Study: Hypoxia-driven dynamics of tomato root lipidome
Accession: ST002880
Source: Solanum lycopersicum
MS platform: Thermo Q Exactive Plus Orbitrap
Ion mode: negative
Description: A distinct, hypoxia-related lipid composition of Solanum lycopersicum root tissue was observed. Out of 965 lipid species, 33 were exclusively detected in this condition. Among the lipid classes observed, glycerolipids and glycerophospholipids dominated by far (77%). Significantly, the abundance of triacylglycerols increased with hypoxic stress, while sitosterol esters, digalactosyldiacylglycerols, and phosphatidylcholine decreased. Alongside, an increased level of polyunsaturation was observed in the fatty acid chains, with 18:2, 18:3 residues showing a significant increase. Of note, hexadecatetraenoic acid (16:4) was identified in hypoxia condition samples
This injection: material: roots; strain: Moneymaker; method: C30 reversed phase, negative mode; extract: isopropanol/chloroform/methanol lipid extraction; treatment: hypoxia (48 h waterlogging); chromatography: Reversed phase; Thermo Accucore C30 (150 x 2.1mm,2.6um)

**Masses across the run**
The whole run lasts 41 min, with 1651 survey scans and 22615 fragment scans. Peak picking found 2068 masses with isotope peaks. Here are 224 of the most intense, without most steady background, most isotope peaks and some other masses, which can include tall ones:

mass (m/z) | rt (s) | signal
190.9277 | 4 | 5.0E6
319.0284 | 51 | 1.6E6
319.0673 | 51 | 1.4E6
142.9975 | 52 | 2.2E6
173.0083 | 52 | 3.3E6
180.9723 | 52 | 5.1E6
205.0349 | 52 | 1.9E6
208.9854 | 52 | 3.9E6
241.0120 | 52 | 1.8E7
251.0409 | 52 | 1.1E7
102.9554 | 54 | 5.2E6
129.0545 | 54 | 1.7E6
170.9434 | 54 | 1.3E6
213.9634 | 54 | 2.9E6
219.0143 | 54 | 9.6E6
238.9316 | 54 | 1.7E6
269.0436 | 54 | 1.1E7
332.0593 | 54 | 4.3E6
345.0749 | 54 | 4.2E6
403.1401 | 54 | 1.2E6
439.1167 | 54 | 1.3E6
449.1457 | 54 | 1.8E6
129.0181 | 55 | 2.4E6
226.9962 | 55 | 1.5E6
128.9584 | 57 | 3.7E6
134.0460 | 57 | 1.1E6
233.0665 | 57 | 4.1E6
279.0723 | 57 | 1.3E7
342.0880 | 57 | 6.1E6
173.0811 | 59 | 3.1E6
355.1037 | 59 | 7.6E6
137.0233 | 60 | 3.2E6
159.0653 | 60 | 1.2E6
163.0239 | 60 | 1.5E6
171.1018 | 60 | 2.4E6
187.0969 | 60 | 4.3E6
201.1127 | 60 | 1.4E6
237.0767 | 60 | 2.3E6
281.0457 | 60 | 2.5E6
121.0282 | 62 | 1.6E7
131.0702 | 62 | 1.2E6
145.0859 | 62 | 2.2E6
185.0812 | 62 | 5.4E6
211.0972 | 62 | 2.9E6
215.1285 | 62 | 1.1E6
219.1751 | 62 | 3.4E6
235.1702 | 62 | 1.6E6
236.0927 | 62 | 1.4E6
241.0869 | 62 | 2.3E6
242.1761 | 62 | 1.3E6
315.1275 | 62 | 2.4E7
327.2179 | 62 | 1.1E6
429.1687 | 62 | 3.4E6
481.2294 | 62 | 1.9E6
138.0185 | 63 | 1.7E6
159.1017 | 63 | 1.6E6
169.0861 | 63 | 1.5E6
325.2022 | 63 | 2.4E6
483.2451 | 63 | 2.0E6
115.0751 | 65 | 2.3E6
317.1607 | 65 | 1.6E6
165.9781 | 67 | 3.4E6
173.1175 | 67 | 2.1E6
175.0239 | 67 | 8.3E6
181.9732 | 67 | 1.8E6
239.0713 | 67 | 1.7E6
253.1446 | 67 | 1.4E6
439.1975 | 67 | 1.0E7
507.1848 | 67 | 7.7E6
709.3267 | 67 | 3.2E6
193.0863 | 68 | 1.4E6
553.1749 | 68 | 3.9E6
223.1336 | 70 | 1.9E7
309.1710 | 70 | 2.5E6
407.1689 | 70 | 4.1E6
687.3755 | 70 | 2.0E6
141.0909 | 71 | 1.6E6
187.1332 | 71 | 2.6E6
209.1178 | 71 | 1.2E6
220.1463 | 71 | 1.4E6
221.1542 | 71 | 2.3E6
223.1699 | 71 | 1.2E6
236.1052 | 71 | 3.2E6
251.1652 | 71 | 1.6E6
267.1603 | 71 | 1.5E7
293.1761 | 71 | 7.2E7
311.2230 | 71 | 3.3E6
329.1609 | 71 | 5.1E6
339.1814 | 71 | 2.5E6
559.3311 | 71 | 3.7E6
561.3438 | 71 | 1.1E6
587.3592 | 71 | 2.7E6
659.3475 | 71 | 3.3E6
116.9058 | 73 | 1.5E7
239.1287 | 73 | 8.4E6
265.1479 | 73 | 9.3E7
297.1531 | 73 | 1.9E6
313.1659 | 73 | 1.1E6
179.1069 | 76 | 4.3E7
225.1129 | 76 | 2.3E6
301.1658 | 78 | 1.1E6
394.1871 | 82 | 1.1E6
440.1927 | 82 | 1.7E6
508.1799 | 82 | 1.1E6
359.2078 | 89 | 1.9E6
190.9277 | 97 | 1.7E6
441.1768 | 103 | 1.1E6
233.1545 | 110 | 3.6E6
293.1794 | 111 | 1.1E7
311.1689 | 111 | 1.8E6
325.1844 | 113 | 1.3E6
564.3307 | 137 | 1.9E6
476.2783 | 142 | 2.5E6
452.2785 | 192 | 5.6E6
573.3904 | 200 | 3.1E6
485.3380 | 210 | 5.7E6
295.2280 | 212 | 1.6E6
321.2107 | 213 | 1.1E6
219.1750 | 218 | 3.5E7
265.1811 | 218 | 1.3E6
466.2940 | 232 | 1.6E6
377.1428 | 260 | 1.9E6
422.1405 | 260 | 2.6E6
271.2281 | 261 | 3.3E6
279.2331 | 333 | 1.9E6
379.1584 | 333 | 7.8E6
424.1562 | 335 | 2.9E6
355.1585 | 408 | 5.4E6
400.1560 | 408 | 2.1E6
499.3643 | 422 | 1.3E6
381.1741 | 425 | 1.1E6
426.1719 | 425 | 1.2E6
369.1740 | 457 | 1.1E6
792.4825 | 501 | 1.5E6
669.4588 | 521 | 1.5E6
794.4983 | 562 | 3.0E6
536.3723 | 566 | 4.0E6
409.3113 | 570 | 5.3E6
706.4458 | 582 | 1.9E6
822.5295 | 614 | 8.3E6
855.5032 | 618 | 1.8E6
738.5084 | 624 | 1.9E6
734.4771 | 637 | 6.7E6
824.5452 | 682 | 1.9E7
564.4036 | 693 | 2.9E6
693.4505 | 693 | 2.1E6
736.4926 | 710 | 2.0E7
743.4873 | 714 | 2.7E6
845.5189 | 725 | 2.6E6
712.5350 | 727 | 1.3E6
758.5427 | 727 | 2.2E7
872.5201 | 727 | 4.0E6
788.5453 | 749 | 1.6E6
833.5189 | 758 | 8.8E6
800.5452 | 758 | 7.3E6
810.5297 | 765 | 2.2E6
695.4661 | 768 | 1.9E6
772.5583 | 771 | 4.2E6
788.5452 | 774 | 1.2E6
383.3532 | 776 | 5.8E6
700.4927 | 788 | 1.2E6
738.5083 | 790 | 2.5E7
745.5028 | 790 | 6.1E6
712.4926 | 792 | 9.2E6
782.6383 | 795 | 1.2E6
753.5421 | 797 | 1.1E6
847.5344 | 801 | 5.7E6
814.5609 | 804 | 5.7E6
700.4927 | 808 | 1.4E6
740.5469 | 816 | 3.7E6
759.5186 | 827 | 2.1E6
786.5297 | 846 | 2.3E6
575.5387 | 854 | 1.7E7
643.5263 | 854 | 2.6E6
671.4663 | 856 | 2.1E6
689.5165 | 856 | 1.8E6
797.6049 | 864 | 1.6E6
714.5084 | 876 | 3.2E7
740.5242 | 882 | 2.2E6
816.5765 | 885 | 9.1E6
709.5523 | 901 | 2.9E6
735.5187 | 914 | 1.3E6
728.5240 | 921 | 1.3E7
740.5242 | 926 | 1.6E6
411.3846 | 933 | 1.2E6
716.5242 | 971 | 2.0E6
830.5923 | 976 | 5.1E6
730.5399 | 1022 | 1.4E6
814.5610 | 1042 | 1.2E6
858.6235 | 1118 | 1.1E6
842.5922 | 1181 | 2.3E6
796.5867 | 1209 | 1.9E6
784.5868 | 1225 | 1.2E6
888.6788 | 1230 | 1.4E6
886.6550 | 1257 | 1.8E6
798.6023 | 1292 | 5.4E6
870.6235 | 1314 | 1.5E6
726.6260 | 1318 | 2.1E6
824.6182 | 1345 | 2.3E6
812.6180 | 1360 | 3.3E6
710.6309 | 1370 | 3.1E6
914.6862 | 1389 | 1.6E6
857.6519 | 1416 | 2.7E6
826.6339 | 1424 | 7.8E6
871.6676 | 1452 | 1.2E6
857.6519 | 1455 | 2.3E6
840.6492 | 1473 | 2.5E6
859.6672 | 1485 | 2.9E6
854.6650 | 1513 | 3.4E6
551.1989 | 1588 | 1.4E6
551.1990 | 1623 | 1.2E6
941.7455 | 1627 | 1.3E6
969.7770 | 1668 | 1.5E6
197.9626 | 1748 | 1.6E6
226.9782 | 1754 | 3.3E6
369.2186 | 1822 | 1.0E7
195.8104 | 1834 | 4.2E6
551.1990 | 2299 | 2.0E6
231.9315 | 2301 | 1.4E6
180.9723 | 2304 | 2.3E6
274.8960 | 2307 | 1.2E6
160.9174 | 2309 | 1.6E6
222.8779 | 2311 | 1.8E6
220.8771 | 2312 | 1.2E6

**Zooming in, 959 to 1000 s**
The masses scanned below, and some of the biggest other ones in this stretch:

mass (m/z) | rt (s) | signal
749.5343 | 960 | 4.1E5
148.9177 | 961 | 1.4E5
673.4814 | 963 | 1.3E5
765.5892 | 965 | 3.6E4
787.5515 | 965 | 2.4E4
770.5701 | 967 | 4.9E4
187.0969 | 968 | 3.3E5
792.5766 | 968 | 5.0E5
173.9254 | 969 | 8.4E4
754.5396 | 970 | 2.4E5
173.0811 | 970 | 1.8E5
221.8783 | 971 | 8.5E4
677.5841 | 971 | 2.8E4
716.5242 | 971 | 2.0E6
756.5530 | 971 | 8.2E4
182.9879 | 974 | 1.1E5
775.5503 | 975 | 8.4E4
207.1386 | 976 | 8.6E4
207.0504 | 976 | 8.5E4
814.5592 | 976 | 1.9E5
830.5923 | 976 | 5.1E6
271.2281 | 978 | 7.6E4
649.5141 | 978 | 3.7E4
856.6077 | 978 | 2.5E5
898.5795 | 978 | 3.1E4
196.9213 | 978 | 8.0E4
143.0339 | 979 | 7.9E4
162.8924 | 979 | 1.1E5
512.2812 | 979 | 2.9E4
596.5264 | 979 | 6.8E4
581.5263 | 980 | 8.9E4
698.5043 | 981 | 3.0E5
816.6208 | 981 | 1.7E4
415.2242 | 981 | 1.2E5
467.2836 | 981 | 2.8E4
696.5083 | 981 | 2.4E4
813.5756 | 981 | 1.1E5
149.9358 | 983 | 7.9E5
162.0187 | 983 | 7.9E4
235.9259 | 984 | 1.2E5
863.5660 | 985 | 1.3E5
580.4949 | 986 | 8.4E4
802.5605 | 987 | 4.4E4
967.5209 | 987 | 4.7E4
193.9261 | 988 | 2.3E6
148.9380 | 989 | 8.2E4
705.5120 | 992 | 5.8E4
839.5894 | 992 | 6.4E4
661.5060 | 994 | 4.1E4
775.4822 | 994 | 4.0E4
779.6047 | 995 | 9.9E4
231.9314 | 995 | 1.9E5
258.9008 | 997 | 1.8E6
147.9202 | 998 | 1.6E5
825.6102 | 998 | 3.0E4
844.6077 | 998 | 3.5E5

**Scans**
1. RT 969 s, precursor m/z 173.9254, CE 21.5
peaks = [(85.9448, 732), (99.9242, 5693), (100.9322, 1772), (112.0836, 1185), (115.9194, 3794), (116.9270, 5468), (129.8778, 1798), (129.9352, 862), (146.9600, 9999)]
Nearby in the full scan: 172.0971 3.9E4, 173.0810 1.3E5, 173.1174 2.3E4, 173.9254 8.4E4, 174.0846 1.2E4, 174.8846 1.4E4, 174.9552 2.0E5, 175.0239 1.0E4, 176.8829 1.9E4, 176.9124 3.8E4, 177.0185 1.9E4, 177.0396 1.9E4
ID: Likely inorganic or metal-containing ion.

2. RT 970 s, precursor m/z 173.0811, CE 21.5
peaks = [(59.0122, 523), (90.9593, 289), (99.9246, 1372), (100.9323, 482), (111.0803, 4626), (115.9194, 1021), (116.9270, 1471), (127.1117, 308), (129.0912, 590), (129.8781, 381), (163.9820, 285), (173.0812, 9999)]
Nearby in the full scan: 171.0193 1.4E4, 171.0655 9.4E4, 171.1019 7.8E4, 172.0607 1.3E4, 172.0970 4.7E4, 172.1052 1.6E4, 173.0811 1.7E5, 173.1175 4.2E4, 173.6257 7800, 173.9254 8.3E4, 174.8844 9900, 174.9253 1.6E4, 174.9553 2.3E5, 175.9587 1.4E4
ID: Likely inorganic or metal-containing ion. A better scan would help confirm this.

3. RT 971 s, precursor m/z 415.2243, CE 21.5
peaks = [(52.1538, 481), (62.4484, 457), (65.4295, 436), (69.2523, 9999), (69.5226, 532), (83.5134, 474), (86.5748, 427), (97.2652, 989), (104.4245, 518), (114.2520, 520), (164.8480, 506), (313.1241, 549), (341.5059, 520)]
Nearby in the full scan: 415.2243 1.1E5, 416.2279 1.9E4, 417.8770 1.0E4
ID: Tentative composition C23H31N2O5-. Another ion of the same compound would help confirm this. Some main peaks are unassigned, so the spectrum may be mixed.

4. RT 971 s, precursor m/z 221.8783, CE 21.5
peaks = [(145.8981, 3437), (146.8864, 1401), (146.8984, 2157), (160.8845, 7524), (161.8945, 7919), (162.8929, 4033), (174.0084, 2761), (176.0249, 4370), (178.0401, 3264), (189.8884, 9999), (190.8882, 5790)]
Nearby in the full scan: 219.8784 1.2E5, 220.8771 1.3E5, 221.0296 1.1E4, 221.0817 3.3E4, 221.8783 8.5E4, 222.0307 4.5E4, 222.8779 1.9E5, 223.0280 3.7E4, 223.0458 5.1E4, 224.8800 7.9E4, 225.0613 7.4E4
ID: Likely inorganic or metal-containing ion.

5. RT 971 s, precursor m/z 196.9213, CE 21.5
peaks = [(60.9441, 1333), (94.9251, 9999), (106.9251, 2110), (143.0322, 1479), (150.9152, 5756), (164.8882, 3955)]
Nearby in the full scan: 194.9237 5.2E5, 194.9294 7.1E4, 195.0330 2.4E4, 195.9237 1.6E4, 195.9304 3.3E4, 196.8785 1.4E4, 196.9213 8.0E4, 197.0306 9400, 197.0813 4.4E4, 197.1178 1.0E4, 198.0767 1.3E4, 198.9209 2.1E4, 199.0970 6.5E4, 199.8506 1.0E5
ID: Likely inorganic or metal-containing ion. A better scan would help confirm this.

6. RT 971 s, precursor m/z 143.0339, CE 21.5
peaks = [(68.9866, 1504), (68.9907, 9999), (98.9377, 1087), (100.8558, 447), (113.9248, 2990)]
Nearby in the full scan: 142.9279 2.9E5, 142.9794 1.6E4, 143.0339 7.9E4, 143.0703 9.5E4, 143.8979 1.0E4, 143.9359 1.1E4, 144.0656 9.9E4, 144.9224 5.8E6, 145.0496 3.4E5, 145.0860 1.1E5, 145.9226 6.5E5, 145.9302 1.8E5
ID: Likely inorganic or metal-containing ion. A better scan would help confirm this. The spectrum may be mixed.

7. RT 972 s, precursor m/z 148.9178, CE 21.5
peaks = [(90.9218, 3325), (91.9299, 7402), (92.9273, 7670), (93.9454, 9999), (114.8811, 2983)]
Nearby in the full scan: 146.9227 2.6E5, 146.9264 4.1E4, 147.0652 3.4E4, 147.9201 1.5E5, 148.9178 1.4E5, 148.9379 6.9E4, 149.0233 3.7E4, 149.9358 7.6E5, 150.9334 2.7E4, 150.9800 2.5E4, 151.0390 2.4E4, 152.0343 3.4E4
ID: Likely inorganic or metal-containing ion.

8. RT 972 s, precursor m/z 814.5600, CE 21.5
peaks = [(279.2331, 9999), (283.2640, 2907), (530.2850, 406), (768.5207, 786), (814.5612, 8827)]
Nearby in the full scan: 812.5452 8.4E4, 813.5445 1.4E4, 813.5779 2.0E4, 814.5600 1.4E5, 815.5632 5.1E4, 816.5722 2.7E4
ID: Composition C42H82NNaO10P-; not identified further. Another ion of the same compound would help confirm this.
Assigned peaks:
  m/z 814.5612 C42H82NNaO10P- precursor
  m/z 530.2850 C24H46NNaO8P-
  m/z 283.2640 C18H35O2-
  m/z 279.2331 C18H31O2-

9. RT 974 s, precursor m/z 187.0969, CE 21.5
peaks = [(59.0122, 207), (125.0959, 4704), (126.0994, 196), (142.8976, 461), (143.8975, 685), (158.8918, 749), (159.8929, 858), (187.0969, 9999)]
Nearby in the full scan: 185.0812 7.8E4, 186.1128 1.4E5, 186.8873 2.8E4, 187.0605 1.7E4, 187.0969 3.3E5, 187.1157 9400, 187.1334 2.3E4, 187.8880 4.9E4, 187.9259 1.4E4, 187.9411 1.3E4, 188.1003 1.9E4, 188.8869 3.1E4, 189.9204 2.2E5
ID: Likely inorganic or metal-containing ion. A better scan would help confirm this.

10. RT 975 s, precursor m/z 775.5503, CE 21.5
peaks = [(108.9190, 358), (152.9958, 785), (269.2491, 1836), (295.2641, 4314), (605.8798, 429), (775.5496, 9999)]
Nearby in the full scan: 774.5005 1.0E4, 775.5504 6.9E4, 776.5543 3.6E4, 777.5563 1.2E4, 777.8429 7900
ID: PG 17:0_19:1, C42H81O10P, [M-H]-; phosphatidylglycerol (or its isomer BMP) by its class-specific fragments.
Assigned peaks:
  m/z 775.5496 C42H80O10P- precursor
  m/z 295.2641 C19H35O2-
  m/z 269.2491 C17H33O2-
  m/z 152.9958 C3H6O5P-

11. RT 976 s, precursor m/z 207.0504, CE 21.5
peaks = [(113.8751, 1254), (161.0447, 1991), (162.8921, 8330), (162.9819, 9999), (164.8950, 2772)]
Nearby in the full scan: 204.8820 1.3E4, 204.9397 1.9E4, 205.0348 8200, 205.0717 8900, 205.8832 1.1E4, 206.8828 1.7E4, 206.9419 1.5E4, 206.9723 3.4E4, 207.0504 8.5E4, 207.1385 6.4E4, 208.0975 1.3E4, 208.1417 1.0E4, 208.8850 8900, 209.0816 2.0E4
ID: Likely inorganic or metal-containing ion. The spectrum may be mixed.

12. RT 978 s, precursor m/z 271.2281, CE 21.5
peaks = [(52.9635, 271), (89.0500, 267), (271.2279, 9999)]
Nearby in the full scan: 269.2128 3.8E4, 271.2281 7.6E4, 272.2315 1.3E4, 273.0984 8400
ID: Tentative composition C16H31O3-. A better scan would help confirm this.

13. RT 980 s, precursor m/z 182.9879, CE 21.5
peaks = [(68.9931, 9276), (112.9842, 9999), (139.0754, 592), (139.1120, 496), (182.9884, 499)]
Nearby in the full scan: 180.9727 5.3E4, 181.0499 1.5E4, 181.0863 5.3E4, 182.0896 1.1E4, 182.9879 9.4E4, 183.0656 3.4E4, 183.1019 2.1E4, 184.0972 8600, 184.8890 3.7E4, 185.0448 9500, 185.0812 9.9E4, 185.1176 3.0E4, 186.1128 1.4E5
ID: Likely inorganic or metal-containing ion.

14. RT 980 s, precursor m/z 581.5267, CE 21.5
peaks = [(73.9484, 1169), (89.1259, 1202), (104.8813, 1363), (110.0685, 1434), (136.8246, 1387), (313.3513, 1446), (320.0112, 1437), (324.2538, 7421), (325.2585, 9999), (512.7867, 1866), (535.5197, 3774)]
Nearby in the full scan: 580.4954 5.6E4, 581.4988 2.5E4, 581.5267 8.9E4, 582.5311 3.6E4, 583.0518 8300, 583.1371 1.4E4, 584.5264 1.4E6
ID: Tentative composition C35H69N2O4-. A better scan would help confirm this. Some main peaks are unassigned, so the spectrum may be mixed.

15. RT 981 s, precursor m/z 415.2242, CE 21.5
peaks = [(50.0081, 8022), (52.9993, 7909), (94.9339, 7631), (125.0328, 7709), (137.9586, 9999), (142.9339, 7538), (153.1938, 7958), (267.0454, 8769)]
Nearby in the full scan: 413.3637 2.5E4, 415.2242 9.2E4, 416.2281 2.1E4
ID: Tentative composition C23H31N2O5-. Another ion of the same compound would help confirm this. Some main peaks are unassigned, so the spectrum may be mixed.

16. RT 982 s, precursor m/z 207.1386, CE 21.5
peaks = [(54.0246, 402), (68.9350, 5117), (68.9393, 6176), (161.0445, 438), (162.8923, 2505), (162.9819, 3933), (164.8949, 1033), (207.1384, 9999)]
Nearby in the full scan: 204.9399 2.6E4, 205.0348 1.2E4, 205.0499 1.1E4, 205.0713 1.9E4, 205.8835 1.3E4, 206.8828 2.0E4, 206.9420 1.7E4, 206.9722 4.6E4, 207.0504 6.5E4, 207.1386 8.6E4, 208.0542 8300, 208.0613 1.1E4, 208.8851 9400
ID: Likely inorganic or metal-containing ion. A better scan would help confirm this. The spectrum may be mixed.

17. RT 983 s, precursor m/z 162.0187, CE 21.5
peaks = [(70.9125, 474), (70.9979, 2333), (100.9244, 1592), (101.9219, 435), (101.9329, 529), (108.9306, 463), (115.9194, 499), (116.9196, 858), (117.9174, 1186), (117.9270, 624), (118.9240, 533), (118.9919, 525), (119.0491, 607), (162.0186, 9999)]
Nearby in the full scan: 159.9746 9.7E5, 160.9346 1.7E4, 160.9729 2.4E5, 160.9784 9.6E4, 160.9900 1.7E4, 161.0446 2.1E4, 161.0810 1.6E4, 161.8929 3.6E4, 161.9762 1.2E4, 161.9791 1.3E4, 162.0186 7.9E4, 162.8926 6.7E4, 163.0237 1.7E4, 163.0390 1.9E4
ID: Likely inorganic or metal-containing ion.

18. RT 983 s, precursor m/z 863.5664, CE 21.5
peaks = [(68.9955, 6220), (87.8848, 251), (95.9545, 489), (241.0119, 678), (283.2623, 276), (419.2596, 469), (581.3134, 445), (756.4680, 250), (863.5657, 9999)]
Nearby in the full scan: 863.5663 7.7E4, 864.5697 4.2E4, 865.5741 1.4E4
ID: Tentative composition C45H84O13P-.

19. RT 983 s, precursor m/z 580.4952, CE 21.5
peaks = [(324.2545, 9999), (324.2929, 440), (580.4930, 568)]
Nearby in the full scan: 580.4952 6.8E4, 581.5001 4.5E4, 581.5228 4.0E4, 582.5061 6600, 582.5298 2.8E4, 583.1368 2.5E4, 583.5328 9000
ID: Ion C35H66NO5-, likely [M-H]- of C35H67NO5; structure open.
Possible structures for C35H67NO5 [M-H]- (probability):
  2-(9-hexadecanoyloxyheptadecanoylamino)acetic acid, CCCCCCCCCCCCCCCC(=O)OC(CCCCCCCC)CCCCCCCC(=O)NCC(=O)O: 37%
  CCCCCCCCCCCCCCC(CC(=O)NCC(=O)O)OC(=O)CCCCCCCCCCCCC(C)C: 6%
  something else: 57%
Assigned peaks:
  m/z 580.4930 C35H66NO5- precursor
  m/z 324.2545 C19H34NO3-

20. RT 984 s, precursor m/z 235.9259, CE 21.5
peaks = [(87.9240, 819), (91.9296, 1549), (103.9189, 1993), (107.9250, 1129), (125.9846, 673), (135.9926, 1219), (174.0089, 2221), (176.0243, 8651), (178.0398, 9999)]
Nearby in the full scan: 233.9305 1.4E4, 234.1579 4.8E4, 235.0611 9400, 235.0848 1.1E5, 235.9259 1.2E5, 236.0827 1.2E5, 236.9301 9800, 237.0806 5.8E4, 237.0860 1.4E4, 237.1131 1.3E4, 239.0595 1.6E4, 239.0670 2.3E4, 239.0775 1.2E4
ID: Likely inorganic or metal-containing ion. A better scan would help confirm this. The spectrum may be mixed.

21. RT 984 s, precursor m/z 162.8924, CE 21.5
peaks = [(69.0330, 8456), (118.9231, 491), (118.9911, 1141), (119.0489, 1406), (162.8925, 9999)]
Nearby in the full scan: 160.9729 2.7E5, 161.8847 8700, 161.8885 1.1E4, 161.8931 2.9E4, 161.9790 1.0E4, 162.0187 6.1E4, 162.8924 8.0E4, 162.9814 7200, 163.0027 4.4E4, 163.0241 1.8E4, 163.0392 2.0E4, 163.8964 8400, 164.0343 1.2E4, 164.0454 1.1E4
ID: Likely inorganic or metal-containing ion. A better scan would help confirm this. The spectrum may be mixed.

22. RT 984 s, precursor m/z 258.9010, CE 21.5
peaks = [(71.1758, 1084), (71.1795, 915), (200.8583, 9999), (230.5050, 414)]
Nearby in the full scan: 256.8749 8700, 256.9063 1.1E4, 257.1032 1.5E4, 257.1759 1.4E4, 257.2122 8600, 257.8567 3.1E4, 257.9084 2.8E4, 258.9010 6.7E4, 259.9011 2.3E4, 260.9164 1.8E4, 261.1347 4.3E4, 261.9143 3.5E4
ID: Likely inorganic or metal-containing ion. A better scan would help confirm this.

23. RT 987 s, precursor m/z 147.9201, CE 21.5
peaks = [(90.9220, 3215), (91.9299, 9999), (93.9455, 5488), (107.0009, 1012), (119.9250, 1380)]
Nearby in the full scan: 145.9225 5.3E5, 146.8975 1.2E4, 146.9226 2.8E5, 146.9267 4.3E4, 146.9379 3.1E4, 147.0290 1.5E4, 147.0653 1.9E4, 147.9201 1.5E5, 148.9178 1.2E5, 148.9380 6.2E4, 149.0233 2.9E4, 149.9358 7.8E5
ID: Likely inorganic or metal-containing ion.

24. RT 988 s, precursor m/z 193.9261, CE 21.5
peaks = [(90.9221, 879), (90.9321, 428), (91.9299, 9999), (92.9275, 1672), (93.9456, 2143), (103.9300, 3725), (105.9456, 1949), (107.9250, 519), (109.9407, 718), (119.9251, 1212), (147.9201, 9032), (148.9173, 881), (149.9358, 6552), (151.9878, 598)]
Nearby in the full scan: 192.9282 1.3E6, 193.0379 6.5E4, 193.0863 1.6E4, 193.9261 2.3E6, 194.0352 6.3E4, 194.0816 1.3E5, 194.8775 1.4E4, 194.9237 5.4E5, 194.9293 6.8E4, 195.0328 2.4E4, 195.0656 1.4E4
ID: Likely inorganic or metal-containing ion.

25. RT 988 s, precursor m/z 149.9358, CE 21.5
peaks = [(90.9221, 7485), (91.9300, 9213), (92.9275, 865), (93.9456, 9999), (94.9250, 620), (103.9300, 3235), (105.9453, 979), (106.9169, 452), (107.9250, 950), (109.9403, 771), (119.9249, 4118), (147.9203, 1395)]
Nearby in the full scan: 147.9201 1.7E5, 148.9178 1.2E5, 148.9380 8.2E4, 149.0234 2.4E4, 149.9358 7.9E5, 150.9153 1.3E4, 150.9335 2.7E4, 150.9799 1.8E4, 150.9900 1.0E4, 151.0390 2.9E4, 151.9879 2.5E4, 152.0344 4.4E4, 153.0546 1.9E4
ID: Likely inorganic or metal-containing ion.

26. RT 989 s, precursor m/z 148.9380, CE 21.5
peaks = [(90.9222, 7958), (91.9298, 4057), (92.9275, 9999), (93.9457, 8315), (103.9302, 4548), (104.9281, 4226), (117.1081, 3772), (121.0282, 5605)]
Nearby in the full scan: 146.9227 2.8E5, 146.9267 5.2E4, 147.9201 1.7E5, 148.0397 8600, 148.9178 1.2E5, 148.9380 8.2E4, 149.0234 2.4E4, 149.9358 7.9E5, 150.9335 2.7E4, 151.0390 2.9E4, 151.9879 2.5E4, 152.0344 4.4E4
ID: Likely inorganic or metal-containing ion. The spectrum may be mixed.

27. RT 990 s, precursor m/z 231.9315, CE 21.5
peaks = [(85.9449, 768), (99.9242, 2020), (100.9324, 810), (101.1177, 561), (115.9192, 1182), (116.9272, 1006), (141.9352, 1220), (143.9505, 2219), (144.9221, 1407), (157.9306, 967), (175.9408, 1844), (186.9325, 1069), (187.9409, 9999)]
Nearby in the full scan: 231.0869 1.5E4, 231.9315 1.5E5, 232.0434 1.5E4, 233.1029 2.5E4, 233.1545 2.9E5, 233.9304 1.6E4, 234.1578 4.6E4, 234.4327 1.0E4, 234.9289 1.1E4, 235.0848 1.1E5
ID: Likely inorganic or metal-containing ion.

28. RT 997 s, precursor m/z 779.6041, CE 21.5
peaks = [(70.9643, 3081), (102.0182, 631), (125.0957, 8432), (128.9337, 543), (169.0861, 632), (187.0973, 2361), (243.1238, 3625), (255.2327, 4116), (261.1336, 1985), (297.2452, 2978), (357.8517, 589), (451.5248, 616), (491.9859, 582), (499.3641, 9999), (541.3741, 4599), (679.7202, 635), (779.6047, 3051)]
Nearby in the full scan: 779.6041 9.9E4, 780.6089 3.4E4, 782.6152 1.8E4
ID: Ion C46H83O9-, likely [M-H]- of C46H84O9; structure open.
Assigned peaks:
  m/z 779.6047 C46H83O9- precursor
  m/z 541.3741 C30H53O8-
  m/z 499.3641 C28H51O7-
  m/z 451.5248 C32H67-
  m/z 261.1336 C12H21O6-
  m/z 255.2327 C16H31O2-
  m/z 243.1238 C12H19O5-
  m/z 187.0973 C9H15O4-
  m/z 169.0861 C9H13O3-

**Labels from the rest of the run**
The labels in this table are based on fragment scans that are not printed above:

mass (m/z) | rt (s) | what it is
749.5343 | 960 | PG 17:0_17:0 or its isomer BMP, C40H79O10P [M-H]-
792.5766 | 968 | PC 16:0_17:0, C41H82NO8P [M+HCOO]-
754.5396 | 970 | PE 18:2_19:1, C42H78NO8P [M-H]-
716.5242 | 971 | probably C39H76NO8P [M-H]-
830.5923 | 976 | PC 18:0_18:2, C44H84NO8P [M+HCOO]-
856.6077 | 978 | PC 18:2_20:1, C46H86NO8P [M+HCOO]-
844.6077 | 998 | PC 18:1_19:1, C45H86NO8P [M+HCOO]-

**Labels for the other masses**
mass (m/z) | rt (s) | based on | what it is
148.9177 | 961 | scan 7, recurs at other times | probably an inorganic or metal-containing ion (perhaps background, or a peak's tail)
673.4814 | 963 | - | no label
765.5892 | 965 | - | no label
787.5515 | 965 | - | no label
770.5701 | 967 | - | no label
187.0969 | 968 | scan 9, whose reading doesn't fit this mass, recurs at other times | no label (perhaps background, or a peak's tail)
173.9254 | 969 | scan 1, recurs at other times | probably an inorganic or metal-containing ion (perhaps background, or a peak's tail)
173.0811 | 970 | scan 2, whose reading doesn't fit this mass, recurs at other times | no label (perhaps background, or a peak's tail)
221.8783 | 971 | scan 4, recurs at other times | probably an inorganic or metal-containing ion (perhaps background, or a peak's tail)
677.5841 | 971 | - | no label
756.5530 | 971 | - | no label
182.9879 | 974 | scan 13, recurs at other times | probably an inorganic or metal-containing ion (perhaps background, or a peak's tail)
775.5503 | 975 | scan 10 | PG 17:0_19:1 or its isomer BMP, C42H81O10P [M-H]-
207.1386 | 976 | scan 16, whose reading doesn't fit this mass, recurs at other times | no label (perhaps background, or a peak's tail)
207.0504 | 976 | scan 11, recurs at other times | probably an inorganic or metal-containing ion (perhaps background, or a peak's tail)
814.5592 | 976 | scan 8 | probably C42H82NNaO10P-
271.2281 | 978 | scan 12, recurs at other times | tentatively C16H31O3- (perhaps background, or a peak's tail)
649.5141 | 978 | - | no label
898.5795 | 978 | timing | probably [M+HCOO+HCOONa]- of the molecule that gives 830.5923 (PC 18:0_18:2)
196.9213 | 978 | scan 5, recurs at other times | probably an inorganic or metal-containing ion (perhaps background, or a peak's tail)
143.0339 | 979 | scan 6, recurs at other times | probably an inorganic or metal-containing ion (perhaps background, or a peak's tail)
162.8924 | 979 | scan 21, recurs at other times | probably an inorganic or metal-containing ion (perhaps background, or a peak's tail)
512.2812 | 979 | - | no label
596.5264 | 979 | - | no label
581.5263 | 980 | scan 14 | tentatively C35H69N2O4- (the spectrum may be mixed)
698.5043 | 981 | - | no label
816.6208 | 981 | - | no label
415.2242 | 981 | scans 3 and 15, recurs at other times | tentatively C23H31N2O5- (the spectrum may be mixed) (perhaps background, or a peak's tail)
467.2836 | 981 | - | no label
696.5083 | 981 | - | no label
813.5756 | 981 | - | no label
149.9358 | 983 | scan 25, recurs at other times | probably an inorganic or metal-containing ion (perhaps background, or a peak's tail)
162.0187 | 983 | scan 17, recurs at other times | probably an inorganic or metal-containing ion (perhaps background, or a peak's tail)
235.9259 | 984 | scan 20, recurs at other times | probably an inorganic or metal-containing ion (perhaps background, or a peak's tail)
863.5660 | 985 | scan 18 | tentatively C45H84O13P-
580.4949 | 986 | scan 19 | probably C35H67NO5 [M-H]-
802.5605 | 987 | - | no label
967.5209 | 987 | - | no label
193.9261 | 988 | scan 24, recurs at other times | probably an inorganic or metal-containing ion (perhaps background, or a peak's tail)
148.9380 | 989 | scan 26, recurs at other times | probably an inorganic or metal-containing ion (perhaps background, or a peak's tail)
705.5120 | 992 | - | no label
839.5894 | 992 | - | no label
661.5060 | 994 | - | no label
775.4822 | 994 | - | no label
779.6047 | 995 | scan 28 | probably C46H84O9 [M-H]-
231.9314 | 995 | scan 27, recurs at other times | probably an inorganic or metal-containing ion (perhaps background, or a peak's tail)
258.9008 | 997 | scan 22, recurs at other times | probably an inorganic or metal-containing ion (perhaps background, or a peak's tail)
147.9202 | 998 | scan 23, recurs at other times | probably an inorganic or metal-containing ion (perhaps background, or a peak's tail)
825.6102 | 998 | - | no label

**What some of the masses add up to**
- At 976 s, 2 masses probably come from one molecule, PC 18:0_18:2 (C44H84NO8P): 830.5923 [M+HCOO]- and 898.5795 [M+HCOO+HCOONa]-.